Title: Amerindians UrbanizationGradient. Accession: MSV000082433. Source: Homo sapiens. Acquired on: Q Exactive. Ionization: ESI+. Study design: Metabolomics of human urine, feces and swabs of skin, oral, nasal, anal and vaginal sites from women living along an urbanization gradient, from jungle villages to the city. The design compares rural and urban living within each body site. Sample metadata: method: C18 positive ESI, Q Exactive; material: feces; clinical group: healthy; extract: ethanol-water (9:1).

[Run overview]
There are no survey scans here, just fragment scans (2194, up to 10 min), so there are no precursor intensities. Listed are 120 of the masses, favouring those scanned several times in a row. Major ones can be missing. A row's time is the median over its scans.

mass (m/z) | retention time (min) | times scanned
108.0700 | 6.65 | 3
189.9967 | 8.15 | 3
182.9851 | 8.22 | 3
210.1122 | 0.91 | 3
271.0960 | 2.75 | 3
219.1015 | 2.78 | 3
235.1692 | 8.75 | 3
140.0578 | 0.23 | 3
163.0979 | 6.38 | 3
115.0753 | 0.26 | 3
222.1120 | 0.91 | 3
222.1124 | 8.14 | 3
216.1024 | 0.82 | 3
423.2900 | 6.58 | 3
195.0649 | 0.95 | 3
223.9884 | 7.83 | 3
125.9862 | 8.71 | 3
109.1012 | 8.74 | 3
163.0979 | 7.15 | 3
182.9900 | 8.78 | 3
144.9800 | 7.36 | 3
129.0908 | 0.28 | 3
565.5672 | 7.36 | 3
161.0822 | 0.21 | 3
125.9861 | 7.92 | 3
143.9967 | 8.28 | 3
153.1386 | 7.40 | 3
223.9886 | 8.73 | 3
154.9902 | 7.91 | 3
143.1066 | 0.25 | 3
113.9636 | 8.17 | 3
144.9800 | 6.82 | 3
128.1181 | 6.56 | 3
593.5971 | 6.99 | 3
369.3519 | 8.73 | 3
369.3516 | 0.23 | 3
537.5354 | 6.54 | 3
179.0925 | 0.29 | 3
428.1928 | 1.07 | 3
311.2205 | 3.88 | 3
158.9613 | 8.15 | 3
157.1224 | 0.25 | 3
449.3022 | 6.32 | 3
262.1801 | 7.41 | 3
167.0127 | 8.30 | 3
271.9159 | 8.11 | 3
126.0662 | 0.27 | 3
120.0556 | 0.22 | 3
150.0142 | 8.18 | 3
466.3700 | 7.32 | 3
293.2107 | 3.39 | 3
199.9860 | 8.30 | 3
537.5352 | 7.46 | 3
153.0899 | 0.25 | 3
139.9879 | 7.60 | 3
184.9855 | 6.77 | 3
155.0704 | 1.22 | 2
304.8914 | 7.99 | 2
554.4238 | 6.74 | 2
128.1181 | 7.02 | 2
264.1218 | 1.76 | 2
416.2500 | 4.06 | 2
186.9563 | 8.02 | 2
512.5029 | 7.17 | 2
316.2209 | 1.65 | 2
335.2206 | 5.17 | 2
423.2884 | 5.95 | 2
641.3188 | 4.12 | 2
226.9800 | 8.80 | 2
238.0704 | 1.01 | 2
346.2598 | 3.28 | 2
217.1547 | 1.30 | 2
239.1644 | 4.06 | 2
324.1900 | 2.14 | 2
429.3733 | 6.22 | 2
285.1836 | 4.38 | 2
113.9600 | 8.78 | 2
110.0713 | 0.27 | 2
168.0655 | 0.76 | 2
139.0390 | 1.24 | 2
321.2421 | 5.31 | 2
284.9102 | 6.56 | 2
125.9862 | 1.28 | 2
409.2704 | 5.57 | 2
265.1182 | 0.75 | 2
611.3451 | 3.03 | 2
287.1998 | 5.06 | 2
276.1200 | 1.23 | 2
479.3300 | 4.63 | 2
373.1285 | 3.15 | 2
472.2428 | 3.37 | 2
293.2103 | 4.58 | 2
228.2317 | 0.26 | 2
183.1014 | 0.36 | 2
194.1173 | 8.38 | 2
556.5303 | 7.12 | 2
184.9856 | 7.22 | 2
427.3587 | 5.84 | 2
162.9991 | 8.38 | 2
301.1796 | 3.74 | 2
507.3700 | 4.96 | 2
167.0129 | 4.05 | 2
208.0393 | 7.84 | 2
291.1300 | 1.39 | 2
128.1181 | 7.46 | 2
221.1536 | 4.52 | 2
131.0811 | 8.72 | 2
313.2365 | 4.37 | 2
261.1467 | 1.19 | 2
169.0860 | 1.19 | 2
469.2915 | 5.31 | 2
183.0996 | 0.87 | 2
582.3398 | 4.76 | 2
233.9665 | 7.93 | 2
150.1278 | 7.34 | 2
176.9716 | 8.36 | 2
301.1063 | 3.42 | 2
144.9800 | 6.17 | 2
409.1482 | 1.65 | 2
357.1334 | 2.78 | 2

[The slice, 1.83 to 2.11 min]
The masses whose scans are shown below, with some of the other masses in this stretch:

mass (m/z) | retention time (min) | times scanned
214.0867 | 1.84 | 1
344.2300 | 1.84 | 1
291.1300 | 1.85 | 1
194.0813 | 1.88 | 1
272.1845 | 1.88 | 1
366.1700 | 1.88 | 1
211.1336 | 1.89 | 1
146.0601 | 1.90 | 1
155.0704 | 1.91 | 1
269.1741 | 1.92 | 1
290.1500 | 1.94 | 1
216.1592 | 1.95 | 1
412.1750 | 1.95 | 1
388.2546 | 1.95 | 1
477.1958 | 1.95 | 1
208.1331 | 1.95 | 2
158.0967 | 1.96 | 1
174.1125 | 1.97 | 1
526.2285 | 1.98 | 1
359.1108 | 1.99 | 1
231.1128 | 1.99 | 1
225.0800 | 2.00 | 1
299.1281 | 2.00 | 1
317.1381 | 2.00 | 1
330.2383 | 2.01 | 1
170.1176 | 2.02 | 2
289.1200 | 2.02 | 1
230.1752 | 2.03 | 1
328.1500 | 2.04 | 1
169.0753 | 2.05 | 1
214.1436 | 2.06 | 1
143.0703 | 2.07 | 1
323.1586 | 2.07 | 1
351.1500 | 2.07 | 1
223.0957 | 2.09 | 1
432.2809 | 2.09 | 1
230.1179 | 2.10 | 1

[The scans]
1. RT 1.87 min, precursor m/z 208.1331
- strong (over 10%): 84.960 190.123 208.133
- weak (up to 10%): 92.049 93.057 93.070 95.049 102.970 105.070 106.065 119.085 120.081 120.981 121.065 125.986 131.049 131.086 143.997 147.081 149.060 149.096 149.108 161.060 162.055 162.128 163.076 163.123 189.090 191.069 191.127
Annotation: Tentative composition C12H18NO2+.
Peaks:
- 92.049 C6H6N+ (loss of C6H12O2)
- 162.128 C11H16N+ (loss of CH2O2)
- 190.123 C12H16NO+ (loss of H2O)
- 208.133 C12H18NO2+ (precursor)

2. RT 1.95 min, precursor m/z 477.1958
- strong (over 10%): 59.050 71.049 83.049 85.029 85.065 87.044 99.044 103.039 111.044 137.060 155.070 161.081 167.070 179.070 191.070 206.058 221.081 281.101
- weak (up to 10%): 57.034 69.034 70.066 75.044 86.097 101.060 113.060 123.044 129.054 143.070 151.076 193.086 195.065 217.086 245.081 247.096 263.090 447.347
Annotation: C21H33O12+; most likely C21H32O12 as [M+H]+. No structure assigned. Class: Organooxygen compounds.
Peaks:
- 57.034 C3H5O+
- 59.050 C3H7O+
- 69.034 C4H5O+
- 71.049 C4H7O+
- 75.044 C3H7O2+
- 83.049 C5H7O+
- 85.029 C4H5O2+
- 85.065 C5H9O+
- 87.044 C4H7O2+
- 99.044 C5H7O2+
- 101.060 C5H9O2+
- 103.039 C4H7O3+
- 111.044 C6H7O2+
- 123.044 C7H7O2+
- 129.054 C6H9O3+
- 137.060 C8H9O2+
- 143.070 C7H11O3+
- 155.070 C8H11O3+
- 161.081 C7H13O4+
- 167.070 C9H11O3+
- 179.070 C10H11O3+
- 191.070 C11H11O3+
- 193.086 C11H13O3+
- 206.058 C11H10O4+•
- 221.081 C12H13O4+
- 245.081 C14H13O4+
- 281.101 C14H17O6+ (loss of C7H16O6)

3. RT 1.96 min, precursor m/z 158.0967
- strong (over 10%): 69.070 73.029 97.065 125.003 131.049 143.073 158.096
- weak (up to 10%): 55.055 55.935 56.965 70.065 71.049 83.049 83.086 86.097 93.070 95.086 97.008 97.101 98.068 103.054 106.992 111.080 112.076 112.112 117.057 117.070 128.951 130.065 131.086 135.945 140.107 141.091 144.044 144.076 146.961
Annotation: Tentative composition C11H12N+. A better scan would help confirm this.

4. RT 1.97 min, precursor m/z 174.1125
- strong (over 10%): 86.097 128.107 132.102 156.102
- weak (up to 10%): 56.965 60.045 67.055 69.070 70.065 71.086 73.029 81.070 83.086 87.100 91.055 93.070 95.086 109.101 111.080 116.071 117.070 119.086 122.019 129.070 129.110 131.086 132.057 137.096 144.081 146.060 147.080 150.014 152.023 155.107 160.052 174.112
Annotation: Level 3: C8H15NO3 | [M+H]+ | N-acetyl-l-leucine or isomer | CC(=O)NC(CC(C)C)C(=O)O Could also be N-Acetyl-D-allo-isoleucine (CCC(C)C(NC(C)=O)C(=O)O). Belongs to Carboxylic acids and derivatives.
Peaks:
- 86.097 C5H12N+ (loss of C3H4O3)
- 128.107 C7H14NO+ (loss of CH2O2)
- 132.102 C6H14NO2+ (loss of C2H2O)
- 156.102 C8H14NO2+ (loss of H2O)
- 174.112 C8H16NO3+ (precursor)

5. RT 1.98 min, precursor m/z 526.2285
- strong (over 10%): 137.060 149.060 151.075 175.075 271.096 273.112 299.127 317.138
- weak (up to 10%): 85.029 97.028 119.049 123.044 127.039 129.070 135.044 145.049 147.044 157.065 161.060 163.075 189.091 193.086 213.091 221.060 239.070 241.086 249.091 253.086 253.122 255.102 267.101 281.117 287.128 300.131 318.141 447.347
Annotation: [M+NH4]+ of C25H32O11; a weak lead is 4,7'-Epoxy-3'-methoxy-4',5,9,9'-lignanetetrol 9'-glucoside, COc1cc(C2Oc3c(O)cc(CCCO)cc3C2COC2OC(CO)C(O)C(O)C2O)ccc1O or something close to it. Class: 2-arylbenzofuran flavonoids.
Candidates for C25H32O11 [M+NH4]+, with the chance of each:
- 4,7'-Epoxy-3'-methoxy-4',5,9,9'-lignanetetrol 9'-glucoside, COc1cc(C2Oc3c(O)cc(CCCO)cc3C2COC2OC(CO)C(O)C(O)C2O)ccc1O, p=0.28
- Massonianoside D, COc1cc(C2Oc3c(O)cc(CCCO)cc3C2CO)ccc1OC1OC(CO)C(O)C(O)C1O, p=0.04
- other, p=0.68
Peaks:
- 85.029 C4H5O2+
- 137.060 C8H9O2+
- 149.060 C9H9O2+
- 151.075 C9H11O2+
- 175.075 C11H11O2+
- 241.086 C15H13O3+
- 271.096 C16H15O4+
- 273.112 C16H17O4+
- 299.127 C18H19O4+
- 317.138 C18H21O5+

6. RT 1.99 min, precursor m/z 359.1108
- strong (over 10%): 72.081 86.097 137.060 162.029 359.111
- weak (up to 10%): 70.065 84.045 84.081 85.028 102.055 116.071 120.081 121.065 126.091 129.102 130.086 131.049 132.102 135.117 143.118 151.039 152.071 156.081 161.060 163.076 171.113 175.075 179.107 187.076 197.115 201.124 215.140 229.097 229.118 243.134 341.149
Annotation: Small ions: 156.081 C11H10N+, 135.117 C10H15+, 120.081 C8H10N+, 116.071 C5H10NO2+, 102.055 C4H8NO2+, 86.097 C5H12N+, 85.028 C4H5O2+, 84.081 C5H10N+, 84.045 C4H6NO+, 72.081 C4H10N+, 70.065 C4H8N+. Commonly read as 86.097 (leucine or isoleucine immonium), 84.081 (lysine or pipecolate immonium), 70.065 (proline immonium), though other structures fit.

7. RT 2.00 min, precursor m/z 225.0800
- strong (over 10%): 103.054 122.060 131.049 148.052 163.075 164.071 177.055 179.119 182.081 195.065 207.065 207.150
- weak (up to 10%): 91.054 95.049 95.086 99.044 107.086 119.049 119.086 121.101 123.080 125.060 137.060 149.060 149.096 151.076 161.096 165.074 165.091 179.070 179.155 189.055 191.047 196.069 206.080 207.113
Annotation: Small ions: 119.086 C9H11+, 103.054 C8H7+.

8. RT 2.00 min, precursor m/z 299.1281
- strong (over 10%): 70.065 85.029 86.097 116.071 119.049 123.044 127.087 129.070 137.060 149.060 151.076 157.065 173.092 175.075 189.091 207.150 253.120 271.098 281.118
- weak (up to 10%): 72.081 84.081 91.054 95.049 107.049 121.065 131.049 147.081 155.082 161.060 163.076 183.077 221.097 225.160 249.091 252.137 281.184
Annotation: Losses from the precursor: H2O to 281.118, C2H4 to 271.098. Small ions: 129.070 C10H9+, 116.071 C5H10NO2+, 107.049 C7H7O+, 91.054 C7H7+, 86.097 C5H12N+, 85.029 C4H5O2+, 84.081 C5H10N+, 72.081 C4H10N+, 70.065 C4H8N+. Commonly read as 86.097 (leucine or isoleucine immonium), 70.065 (proline immonium), though other structures fit.

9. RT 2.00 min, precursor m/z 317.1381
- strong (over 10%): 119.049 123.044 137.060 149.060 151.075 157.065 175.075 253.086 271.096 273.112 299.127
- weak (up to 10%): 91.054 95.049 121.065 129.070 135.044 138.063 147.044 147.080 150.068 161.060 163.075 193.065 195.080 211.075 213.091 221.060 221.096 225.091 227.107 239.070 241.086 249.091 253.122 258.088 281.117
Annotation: Ion formula C18H21O5+; adduct and structure open.
Peaks:
- 91.054 C7H7+
- 119.049 C8H7O+ (loss of C10H14O4)
- 121.065 C8H9O+ (loss of C10H12O4)
- 123.044 C7H7O2+ (loss of C11H14O3)
- 129.070 C10H9+ (loss of C8H12O5)
- 135.044 C8H7O2+ (loss of C10H14O3)
- 137.060 C8H9O2+ (loss of C10H12O3)
- 147.044 C9H7O2+ (loss of C9H14O3)
- 147.080 C10H11O+ (loss of C8H10O4)
- 149.060 C9H9O2+ (loss of C9H12O3)
- 151.075 C9H11O2+ (loss of C9H10O3)
- 157.065 C11H9O+ (loss of C7H12O4)
- 163.075 C10H11O2+ (loss of C8H10O3)
- 175.075 C11H11O2+ (loss of C7H10O3)
- 195.080 C14H11O+ (loss of C4H10O4)
- 211.075 C14H11O2+ (loss of C4H10O3)
- 213.091 C14H13O2+ (loss of C4H8O3)
- 221.060 C15H9O2+
- 221.096 C16H13O+
- 225.091 C15H13O2+ (loss of C3H8O3)
- 227.107 C15H15O2+ (loss of C3H6O3)
- 239.070 C15H11O3+
- 241.086 C15H13O3+ (loss of C3H8O2)
- 253.086 C16H13O3+
- 253.122 C17H17O2+ (loss of CH2O2 + H2O)
- 271.096 C16H15O4+ (loss of C2H6O)
- 273.112 C16H17O4+ (loss of C2H4O)
- 281.117 C18H17O3+ (loss of 2 H2O)
- 299.127 C18H19O4+ (loss of H2O)

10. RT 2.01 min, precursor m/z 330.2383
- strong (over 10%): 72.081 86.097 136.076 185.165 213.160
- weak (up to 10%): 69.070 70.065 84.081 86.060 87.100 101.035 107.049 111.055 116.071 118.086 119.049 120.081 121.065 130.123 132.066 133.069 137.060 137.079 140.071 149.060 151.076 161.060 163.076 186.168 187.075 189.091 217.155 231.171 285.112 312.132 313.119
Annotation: C16H32N3O4+; most likely C16H31N3O4 as [M+H]+. No structure assigned.
Candidates for C16H31N3O4 [M+H]+, with the chance of each:
- Leu-Val-Val, CC(C)CC(N)C(=O)NC(C(=O)NC(C(=O)O)C(C)C)C(C)C, p=0.11
- Ile-Val-Val, CCC(C)C(N)C(=O)NC(C(=O)NC(C(=O)O)C(C)C)C(C)C, p=0.05
- Val-Ile-Val, CCC(C)C(NC(=O)C(N)C(C)C)C(=O)NC(C(=O)O)C(C)C, p=0.05
- Val-Leu-Val, CC(C)CC(NC(=O)C(N)C(C)C)C(=O)NC(C(=O)O)C(C)C, p=0.03
- other, p=0.76
Peaks:
- 70.065 C4H8N+
- 72.081 C4H10N+
- 86.097 C5H12N+
- 132.066 C5H10NO3+ (loss of C11H22N2O)
- 136.076 C8H10NO+
- 137.060 C8H9O2+
- 163.076 C10H11O2+
- 185.165 C10H21N2O+ (loss of C6H11NO3)
- 213.160 C11H21N2O2+ (loss of C5H11NO2)
- 217.155 C10H21N2O3+ (loss of C6H11NO)
- 231.171 C11H23N2O3+ (loss of C5H9NO)

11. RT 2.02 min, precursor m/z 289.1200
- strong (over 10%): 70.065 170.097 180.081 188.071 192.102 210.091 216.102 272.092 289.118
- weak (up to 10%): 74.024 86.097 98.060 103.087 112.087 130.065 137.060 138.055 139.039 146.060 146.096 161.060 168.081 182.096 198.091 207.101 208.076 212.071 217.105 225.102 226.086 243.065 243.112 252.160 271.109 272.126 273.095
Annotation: C15H17N2O4+; most likely C15H16N2O4 as [M+H]+. No structure assigned.
Candidates for C15H16N2O4 [M+H]+, with the chance of each:
- O=C(O)CCC1NC(C(=O)O)Cc2c1[nH]c1ccccc21, p=0.38
- other, p=0.62
Peaks:
- 70.065 C4H8N+
- 86.097 C5H12N+
- 98.060 C5H8NO+ (loss of C10H9NO3)
- 103.087 C4H11N2O+ (loss of C11H6O3)
- 130.065 C9H8N+ (loss of C6H9NO4)
- 146.060 C9H8NO+ (loss of C6H9NO3)
- 168.081 C12H10N+ (loss of C3H7NO4)
- 170.097 C12H12N+ (loss of C3H5NO4)
- 180.081 C13H10N+ (loss of C2H7NO4)
- 182.096 C13H12N+ (loss of C2H5NO4)
- 188.071 C11H10NO2+ (loss of C4H7NO2)
- 192.102 C11H14NO2+ (loss of C4H3NO2)
- 198.091 C13H12NO+ (loss of C2H5NO3)
- 210.091 C14H12NO+ (loss of CH5NO3)
- 212.071 C13H10NO2+ (loss of C2H7NO2)
- 216.102 C13H14NO2+ (loss of C2H3NO2)
- 226.086 C14H12NO2+ (loss of CH5NO2)
- 271.109 C15H15N2O3+ (loss of H2O)
- 272.092 C15H14NO4+ (loss of NH3)
- 289.118 C15H17N2O4+ (precursor)

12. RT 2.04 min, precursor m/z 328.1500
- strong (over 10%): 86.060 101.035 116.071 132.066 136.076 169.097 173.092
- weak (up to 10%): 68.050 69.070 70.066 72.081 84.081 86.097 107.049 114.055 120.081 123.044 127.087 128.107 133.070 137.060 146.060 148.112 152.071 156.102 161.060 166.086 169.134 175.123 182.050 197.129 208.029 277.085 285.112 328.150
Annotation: Tentative composition C14H22N3O6+.
Peaks:
- 70.066 C4H8N+
- 86.060 C4H8NO+
- 86.097 C5H12N+
- 101.035 C3H5N2O2+
- 116.071 C5H10NO2+
- 128.107 C7H14NO+
- 132.066 C5H10NO3+ (loss of C9H12N2O3)
- 136.076 C8H10NO+ (loss of C6H12N2O5)
- 169.097 C8H13N2O2+ (loss of C6H9NO4)
- 169.134 C9H17N2O+ (loss of C5H5NO5)
- 173.092 C7H13N2O3+ (loss of C7H9NO3)
- 328.150 C14H22N3O6+ (precursor)

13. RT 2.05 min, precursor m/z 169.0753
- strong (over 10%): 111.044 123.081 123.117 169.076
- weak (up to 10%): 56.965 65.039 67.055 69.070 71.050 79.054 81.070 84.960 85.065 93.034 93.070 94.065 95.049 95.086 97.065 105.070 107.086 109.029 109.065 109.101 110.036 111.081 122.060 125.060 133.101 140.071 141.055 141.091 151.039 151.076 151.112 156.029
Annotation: Small ions: 105.070 C8H9+, 95.086 C7H11+, 94.065 C6H8N+, 93.070 C7H9+, 79.054 C6H7+, 67.055 C5H7+, 65.039 C5H5+.

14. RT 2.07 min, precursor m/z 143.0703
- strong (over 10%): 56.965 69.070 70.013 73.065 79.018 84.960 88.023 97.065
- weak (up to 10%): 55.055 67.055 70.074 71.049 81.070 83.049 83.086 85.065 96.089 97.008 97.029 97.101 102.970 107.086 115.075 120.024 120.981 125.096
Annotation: C7H11O3+; most likely C7H10O3 as [M+H]+. No structure assigned.
Peaks:
- 55.055 C4H7+ (loss of C3H4O3)
- 69.070 C5H9+ (loss of C2H2O3)
- 73.065 C4H9O+ (loss of C3H2O2)
- 79.018 C5H3O+
- 97.065 C6H9O+ (loss of CH2O2)

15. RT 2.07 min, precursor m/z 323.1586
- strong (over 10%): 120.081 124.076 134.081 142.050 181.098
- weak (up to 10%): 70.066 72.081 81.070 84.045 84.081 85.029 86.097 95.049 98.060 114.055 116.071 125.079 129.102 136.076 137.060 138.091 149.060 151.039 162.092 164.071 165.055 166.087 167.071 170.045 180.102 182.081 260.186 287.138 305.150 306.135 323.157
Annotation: Tentative composition C16H23N2O5+. A better scan would help confirm this.
Peaks:
- 70.066 C4H8N+
- 72.081 C4H10N+
- 84.081 C5H10N+
- 86.097 C5H12N+
- 98.060 C5H8NO+
- 114.055 C5H8NO2+
- 116.071 C5H10NO2+
- 120.081 C8H10N+
- 124.076 C7H10NO+ (loss of C9H13NO4)
- 134.081 C5H12NO3+ (loss of C11H11NO2)
- 136.076 C8H10NO+ (loss of C8H13NO4)
- 142.050 C6H8NO3+ (loss of C10H15NO2)
- 162.092 C10H12NO+ (loss of C6H11NO4)
- 164.071 C9H10NO2+ (loss of C7H13NO3)
- 166.087 C9H12NO2+ (loss of C7H11NO3)
- 181.098 C9H13N2O2+ (loss of C7H10O3)
- 305.150 C16H21N2O4+ (loss of H2O)
- 323.157 C16H23N2O5+ (precursor)

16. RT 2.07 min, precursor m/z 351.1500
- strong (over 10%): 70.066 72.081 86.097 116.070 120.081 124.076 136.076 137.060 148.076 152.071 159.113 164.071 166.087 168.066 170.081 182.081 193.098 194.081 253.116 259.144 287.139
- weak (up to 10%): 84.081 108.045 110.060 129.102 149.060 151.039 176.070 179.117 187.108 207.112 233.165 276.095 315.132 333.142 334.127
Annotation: Formula candidates: C12H23N4O8+, score 0.48; C16H23N4O3S+, score 0.25. Small ions: 152.071 C8H10NO2+, 136.076 C8H10NO+, 120.081 C8H10N+, 116.070 C5H10NO2+, 86.097 C5H12N+, 84.081 C5H10N+, 72.081 C4H10N+, 70.066 C4H8N+. Commonly read as 136.076 (tyrosine immonium), 120.081 (phenylalanine immonium), 86.097 (leucine or isoleucine immonium), though other structures fit.

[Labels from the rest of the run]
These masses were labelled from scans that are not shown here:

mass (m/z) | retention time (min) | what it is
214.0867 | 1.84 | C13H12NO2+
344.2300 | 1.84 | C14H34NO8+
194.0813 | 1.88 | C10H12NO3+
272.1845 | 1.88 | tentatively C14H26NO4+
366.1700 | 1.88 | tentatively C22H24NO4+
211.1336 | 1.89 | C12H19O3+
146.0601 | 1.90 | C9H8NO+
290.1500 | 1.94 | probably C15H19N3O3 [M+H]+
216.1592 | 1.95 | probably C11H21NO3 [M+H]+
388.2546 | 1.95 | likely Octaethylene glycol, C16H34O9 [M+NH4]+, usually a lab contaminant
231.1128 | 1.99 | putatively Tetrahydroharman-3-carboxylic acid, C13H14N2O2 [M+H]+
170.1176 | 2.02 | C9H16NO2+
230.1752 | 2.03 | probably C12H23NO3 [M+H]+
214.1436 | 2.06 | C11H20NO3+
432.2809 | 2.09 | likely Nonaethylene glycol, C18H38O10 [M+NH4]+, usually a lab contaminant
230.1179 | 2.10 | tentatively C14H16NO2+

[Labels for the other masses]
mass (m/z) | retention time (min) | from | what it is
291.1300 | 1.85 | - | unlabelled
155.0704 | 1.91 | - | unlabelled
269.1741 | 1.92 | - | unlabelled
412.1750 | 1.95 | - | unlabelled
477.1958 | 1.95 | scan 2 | probably C21H32O12 [M+H]+
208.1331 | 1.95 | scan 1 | tentatively C12H18NO2+
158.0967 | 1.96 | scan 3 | tentatively C11H12N+
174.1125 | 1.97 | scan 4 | tentatively N-acetyl-l-leucine or an isomer, C8H15NO3 [M+H]+
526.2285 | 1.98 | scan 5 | tentatively 4,7'-Epoxy-3'-methoxy-4',5,9,9'-lignanetetrol 9'-glucoside or an isomer, C25H32O11 [M+NH4]+
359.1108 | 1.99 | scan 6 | unlabelled
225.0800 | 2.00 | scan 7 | unlabelled
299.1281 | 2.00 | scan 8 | unlabelled
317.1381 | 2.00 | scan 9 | C18H21O5+
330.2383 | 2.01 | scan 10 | probably C16H31N3O4 [M+H]+
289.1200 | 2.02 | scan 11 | probably C15H16N2O4 [M+H]+
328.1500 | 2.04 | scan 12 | tentatively C14H22N3O6+
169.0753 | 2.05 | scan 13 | unlabelled
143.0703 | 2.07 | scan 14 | probably C7H10O3 [M+H]+
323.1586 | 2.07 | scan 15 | tentatively C16H23N2O5+
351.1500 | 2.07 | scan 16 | unlabelled
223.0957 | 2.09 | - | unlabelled